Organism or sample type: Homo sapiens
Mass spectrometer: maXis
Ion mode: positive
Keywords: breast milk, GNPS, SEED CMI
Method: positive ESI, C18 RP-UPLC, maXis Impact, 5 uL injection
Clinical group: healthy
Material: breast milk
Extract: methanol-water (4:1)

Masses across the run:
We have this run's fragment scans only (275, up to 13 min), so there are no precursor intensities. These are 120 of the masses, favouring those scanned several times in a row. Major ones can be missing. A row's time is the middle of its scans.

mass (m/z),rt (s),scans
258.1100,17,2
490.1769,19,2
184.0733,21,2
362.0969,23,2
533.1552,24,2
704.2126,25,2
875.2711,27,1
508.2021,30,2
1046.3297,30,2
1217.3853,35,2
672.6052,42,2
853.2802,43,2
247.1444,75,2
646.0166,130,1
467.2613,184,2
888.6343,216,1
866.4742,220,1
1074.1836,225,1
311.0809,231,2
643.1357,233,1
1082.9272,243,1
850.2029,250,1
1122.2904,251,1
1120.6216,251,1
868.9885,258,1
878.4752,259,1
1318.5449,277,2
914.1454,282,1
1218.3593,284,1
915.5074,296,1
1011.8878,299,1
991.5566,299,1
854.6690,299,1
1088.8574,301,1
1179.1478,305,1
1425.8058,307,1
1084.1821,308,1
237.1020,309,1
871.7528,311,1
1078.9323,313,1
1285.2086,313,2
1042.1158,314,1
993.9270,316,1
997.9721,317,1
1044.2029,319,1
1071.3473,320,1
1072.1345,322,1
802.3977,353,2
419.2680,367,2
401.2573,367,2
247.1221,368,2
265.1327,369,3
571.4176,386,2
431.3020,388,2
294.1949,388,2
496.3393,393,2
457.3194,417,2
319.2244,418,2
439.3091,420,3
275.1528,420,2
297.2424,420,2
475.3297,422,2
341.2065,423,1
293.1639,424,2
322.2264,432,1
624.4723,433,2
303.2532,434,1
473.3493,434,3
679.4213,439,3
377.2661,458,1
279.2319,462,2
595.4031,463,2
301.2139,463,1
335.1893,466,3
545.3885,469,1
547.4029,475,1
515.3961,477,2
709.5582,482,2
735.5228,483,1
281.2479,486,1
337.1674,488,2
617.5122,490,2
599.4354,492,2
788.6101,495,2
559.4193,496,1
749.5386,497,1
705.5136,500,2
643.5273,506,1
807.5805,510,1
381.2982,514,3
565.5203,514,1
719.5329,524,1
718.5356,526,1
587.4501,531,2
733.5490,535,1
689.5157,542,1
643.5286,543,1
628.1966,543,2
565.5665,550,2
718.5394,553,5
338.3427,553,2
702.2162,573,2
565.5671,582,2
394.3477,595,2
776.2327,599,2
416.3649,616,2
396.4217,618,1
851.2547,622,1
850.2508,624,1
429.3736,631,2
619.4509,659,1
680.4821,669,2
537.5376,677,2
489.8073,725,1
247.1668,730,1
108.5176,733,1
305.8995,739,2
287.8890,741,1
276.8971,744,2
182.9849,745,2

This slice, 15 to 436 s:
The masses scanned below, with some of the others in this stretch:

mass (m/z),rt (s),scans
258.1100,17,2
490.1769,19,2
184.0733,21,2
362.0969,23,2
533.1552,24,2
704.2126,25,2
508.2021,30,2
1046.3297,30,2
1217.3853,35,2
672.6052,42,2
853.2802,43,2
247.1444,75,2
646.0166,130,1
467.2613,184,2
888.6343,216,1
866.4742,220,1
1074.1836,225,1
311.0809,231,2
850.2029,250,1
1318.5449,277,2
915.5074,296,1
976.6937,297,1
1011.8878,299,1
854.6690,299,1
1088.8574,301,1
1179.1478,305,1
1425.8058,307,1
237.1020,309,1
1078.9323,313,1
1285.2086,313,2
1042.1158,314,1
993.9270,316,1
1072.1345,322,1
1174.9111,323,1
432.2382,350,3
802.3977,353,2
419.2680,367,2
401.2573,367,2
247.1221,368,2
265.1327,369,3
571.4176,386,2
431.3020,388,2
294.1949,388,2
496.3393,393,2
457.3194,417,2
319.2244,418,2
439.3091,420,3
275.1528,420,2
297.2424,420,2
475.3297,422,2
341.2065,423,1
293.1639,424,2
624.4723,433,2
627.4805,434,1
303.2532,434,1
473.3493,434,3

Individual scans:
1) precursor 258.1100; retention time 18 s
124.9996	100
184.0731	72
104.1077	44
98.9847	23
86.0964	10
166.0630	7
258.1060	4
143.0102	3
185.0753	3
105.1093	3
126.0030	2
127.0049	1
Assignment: [M+H]+ of Glycero-3-phosphocholine (C8H20NO6P); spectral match. C[N+](C)(C)CCOP(=O)([O-])OCC(O)CO. Compound class: Lipids and lipid-like molecules / Glycerophospholipids.
Fragment ions: 86.0964 C5H12N+ loss of C3H9O6P; 98.9847 H4O4P+ loss of C8H17NO2; 104.1077 C5H14NO+ choline; 124.9996 C2H6O4P+ loss of C6H15NO2; 166.0630 C5H13NO3P+ (*P(=O)([O-])OCC[N+](C)(C)C); 184.0731 C5H15NO4P+ phosphocholine head group

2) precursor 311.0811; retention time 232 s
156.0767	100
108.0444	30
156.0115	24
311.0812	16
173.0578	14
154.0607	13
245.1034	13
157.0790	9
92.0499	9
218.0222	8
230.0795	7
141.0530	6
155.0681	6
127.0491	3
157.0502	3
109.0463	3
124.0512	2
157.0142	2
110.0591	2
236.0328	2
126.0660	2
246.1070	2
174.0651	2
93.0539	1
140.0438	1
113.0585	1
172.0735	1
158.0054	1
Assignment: [M+H]+ of C12H14N4O4S, probably Sulfadimethoxine, COc1cc(NS(=O)(=O)c2ccc(N)cc2)nc(OC)n1. Class: Benzene and substituted derivatives.
Possible structures for C12H14N4O4S [M+H]+ (probability): Sulfadimethoxine, COc1cc(NS(=O)(=O)c2ccc(N)cc2)nc(OC)n1: 78%; sulphamoprine, COc1cc(OC)nc(NS(=O)(=O)c2ccc(N)cc2)n1: 9%; Sulfadoxine, COc1ncnc(NS(=O)(=O)c2ccc(N)cc2)c1OC: 5%; other: 8%
Fragment ions: 92.0499 C6H6N+ (*c1ccc(N)cc1); 108.0444 C6H6NO+; 154.0607 C6H8N3O2+ (*Nc1cc(OC)nc(OC)n1); 156.0115 C6H6NO2S+ (*S(=O)(=O)c1ccc(N)cc1); 156.0767 C6H10N3O2+ (*Nc1cc(OC)nc(OC)n1); 173.0578 C9H7N3O+•; 218.0222 C6H8N3O4S+ (*S(=O)(=O)Nc1cc(OC)nc(OC)n1); 245.1034 C12H13N4O2+ loss of H2O2S; 311.0812 C12H15N4O4S+ precursor

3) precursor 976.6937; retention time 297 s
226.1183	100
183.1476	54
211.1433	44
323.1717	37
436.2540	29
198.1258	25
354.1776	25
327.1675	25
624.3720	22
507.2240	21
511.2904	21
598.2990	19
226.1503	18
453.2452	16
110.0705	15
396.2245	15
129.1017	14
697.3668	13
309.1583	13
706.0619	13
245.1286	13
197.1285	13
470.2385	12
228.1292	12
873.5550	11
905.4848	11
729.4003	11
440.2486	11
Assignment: Small ions: 110.0705 C5H8N3+.

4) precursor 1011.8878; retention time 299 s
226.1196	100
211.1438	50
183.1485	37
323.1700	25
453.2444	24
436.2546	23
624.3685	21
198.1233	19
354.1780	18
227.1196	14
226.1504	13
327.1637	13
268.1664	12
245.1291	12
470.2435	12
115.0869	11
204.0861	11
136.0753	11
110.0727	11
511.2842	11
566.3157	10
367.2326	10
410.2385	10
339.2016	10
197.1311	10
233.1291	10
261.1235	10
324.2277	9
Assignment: Small ions: 115.0869 C5H11N2O+.

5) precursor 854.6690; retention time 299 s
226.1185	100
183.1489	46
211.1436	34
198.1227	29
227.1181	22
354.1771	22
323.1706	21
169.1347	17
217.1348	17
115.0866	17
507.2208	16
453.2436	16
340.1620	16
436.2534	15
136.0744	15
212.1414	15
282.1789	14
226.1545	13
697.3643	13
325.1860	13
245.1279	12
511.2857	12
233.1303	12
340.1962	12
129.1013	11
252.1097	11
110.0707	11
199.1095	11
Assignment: Small ions: 115.0866 C5H11N2O+, 110.0707 C5H8N3+.

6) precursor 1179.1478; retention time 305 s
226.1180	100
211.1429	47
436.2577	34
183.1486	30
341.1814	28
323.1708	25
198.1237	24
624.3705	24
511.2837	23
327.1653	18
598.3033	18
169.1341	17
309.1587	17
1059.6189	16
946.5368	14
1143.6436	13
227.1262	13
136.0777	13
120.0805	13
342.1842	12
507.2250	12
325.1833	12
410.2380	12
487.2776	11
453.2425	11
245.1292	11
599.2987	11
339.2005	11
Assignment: Small ions: 169.1341 C9H17N2O+, 120.0805 C8H10N+.

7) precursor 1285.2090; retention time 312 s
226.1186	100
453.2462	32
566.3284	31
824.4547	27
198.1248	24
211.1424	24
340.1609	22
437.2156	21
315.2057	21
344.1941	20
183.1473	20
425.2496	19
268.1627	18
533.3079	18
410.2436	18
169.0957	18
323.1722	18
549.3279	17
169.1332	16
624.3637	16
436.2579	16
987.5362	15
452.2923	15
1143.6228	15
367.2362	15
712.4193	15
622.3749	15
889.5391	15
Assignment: No confident match or formula.

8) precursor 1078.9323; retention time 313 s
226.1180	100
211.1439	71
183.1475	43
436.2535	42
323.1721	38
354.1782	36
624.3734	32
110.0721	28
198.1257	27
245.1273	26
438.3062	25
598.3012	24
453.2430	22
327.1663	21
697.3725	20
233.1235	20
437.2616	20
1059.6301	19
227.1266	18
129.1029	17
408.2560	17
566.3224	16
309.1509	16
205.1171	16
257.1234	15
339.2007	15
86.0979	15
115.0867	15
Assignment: Small ions: 129.1029 C6H13N2O+, 115.0867 C5H11N2O+.

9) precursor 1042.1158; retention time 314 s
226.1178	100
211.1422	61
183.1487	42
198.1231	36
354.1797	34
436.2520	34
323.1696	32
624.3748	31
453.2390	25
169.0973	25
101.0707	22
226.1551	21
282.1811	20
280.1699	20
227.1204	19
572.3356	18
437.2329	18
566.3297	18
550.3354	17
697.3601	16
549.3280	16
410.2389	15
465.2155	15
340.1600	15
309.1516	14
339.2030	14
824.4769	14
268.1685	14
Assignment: Small ions: 169.0973 C8H13N2O2+, 101.0707 C4H9N2O+.

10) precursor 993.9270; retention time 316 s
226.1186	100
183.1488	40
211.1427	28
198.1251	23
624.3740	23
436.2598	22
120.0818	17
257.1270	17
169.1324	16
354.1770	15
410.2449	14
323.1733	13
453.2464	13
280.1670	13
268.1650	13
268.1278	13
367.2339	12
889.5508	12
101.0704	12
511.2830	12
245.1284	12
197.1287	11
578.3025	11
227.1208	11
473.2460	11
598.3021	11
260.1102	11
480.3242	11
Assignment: Small ions: 101.0704 C4H9N2O+.

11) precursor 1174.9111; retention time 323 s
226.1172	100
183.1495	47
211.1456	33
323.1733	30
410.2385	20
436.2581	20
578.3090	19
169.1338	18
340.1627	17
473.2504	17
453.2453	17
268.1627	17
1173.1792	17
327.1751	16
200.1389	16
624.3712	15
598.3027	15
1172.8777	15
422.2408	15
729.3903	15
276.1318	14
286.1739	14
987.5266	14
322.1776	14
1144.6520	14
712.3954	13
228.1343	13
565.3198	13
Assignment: Small ions: 169.1338 C9H17N2O+.

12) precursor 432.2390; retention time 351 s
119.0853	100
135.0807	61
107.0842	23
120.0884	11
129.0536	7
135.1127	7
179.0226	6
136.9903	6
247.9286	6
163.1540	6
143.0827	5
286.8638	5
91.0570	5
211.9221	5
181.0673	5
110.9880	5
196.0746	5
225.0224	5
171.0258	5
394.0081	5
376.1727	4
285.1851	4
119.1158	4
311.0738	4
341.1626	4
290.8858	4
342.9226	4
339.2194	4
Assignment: Ion formula probably C24H34NO6+.
Fragment ions: 119.0853 C9H11+; 135.0807 C9H11O+; 196.0746 C13H10NO+; 285.1851 C19H25O2+ loss of C5H9NO4

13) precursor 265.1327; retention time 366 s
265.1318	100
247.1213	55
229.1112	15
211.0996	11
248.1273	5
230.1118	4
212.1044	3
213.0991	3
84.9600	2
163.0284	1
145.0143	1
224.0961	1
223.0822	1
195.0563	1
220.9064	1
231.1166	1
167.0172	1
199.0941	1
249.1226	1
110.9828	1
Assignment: Ion formula probably C17H17N2O+. This scan alone may not settle the call.

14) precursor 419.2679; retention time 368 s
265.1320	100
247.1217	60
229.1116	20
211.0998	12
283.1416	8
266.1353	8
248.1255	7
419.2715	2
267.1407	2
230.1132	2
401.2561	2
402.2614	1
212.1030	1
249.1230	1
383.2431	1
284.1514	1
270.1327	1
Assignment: Ranked ion formulas (unconfirmed): C19H39N4O4S+, score 0.11.

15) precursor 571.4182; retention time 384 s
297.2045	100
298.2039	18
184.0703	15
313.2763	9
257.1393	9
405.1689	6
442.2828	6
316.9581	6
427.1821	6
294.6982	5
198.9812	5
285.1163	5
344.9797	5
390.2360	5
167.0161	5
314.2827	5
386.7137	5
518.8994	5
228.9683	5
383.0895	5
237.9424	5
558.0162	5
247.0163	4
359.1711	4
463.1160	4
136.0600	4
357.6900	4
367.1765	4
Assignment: Composition C30H60NaO8+; not identified further. This scan alone may not settle the call.
Fragment ions: 257.1393 C13H21O5+

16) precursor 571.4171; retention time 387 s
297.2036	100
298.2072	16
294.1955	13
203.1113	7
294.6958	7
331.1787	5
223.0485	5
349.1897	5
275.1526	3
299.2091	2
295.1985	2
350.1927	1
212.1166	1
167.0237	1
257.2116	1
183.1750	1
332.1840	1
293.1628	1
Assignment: Composition C30H60NaO8+; not identified further. Class: Glycerolipids.
Fragment ions: 297.2036 C15H30NaO4+

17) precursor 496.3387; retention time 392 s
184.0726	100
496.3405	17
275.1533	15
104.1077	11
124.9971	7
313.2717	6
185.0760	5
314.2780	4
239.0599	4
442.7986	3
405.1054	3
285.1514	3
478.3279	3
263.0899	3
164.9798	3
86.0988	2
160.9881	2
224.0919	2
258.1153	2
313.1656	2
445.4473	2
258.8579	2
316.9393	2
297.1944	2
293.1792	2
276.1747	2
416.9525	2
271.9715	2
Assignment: Fragments are those of a lysophosphatidylcholine. Mass fits LPC 16:0, C24H50NO7P, as [M+H]+.
Fragment ions: 104.1077 C5H14NO+; 184.0726 C5H15NO4P+; 496.3405 C24H51NO7P+ precursor

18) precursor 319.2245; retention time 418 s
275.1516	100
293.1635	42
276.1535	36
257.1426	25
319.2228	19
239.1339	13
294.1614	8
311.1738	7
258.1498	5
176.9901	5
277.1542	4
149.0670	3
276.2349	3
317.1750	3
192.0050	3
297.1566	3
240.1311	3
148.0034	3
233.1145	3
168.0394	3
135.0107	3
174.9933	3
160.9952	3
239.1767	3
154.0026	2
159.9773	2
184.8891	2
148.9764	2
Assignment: Composition C18H32NaO3+; not identified further. Another ion of the same compound would help confirm this. Much of the strong signal is not assigned to this ion.

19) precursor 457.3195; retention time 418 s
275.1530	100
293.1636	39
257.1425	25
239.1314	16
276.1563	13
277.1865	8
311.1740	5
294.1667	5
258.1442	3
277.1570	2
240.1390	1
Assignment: Ranked ion formulas (unconfirmed): C24H46N2O4P+, score 0.38.

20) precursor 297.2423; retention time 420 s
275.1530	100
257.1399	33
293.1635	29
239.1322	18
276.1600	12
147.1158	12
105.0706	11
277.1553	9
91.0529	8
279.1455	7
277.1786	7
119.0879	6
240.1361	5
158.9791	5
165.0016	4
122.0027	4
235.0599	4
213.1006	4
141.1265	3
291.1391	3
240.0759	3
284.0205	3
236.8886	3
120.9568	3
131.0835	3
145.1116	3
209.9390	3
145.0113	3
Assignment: Composition C18H33O3+; not identified further. This scan alone may not settle the call. Much of the strong signal is not assigned to this ion.

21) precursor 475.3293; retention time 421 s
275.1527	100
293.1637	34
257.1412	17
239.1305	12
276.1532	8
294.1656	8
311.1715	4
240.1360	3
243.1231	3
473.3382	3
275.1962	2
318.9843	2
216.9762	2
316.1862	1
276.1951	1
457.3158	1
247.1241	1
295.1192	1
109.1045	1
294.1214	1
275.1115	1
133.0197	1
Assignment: Ranked ion formulas (unconfirmed): C24H48N2O5P+, score 0.15.

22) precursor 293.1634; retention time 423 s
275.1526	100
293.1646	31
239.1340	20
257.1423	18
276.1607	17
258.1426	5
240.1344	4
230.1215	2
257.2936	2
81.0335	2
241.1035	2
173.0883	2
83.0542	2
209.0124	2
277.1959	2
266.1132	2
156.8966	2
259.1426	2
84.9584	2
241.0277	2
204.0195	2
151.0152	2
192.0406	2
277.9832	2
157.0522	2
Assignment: Ranked ion formulas (unconfirmed): C11H25N4O3S+, score 0.23. Neutral losses: H2O to 275.1526, 2 H2O to 257.1423.

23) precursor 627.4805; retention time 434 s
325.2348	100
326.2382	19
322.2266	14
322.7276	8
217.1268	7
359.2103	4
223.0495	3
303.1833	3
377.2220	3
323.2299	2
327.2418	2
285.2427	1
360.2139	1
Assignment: Composition C34H68NaO8+; not identified further. Class: Glycerolipids.
Fragment ions: 325.2348 C17H34NaO4+

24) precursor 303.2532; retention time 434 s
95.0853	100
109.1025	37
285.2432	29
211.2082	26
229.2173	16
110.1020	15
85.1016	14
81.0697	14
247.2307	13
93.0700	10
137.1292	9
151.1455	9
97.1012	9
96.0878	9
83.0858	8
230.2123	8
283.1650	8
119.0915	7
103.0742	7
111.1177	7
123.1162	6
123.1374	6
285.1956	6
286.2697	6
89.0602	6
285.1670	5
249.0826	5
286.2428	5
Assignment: Tentatively the lipid MG 14:0 (C17H34O4, [M+H]+). This scan alone may not settle the call.
Fragment ions: 81.0697 C6H9+; 83.0858 C6H11+; 85.1016 C6H13+; 93.0700 C7H9+; 95.0853 C7H11+; 97.1012 C7H13+; 111.1177 C8H15+ loss of C9H20O4; 123.1162 C9H15+; 229.2173 C14H29O2+ loss of C3H6O2; 285.2432 C17H33O3+ loss of H2O

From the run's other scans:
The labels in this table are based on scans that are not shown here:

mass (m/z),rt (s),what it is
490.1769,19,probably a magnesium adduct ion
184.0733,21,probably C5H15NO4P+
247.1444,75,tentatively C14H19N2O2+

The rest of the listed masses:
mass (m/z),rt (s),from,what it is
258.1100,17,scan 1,"putatively Glycero-3-phosphocholine, C8H20NO6P [M+H]+"
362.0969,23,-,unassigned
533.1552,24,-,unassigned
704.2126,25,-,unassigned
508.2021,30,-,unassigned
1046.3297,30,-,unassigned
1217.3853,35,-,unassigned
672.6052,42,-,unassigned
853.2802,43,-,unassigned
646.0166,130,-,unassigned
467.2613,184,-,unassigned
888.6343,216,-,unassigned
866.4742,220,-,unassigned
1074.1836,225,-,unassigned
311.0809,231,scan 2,"likely Sulfadimethoxine, C12H14N4O4S [M+H]+, often an added standard"
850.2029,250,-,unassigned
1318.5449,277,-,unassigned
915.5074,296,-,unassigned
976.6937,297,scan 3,unassigned
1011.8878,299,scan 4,unassigned
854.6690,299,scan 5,unassigned
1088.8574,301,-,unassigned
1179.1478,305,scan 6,unassigned
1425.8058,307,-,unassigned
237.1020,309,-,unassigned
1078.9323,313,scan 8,unassigned
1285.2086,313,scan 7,unassigned
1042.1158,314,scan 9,unassigned
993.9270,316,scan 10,unassigned
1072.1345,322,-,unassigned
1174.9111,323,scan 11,unassigned
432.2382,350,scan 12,tentatively C24H34NO6+
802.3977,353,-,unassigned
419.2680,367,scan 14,unassigned
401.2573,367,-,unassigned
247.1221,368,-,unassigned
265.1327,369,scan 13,tentatively C17H17N2O+
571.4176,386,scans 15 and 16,probably C30H60NaO8+
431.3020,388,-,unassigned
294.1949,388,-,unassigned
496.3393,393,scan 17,"LPC 16:0, C24H50NO7P [M+H]+"
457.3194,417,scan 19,unassigned
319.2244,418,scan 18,probably C18H32NaO3+ (the spectrum may be mixed)
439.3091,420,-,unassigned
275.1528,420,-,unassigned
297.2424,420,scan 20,probably C18H33O3+ (the spectrum may be mixed)
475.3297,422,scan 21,unassigned
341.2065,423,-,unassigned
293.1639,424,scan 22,unassigned
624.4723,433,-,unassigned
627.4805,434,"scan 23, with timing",probably [2M+Na]+ of the molecule that gives 303.2532 (tentatively MG 14:0)
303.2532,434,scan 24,"tentatively MG 14:0, C17H34O4 [M+H]+"
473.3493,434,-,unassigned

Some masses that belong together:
- At 434 s, 2 masses probably come from one molecule, tentatively MG 14:0 (C17H34O4): 303.2532 [M+H]+ and 627.4805 [2M+Na]+.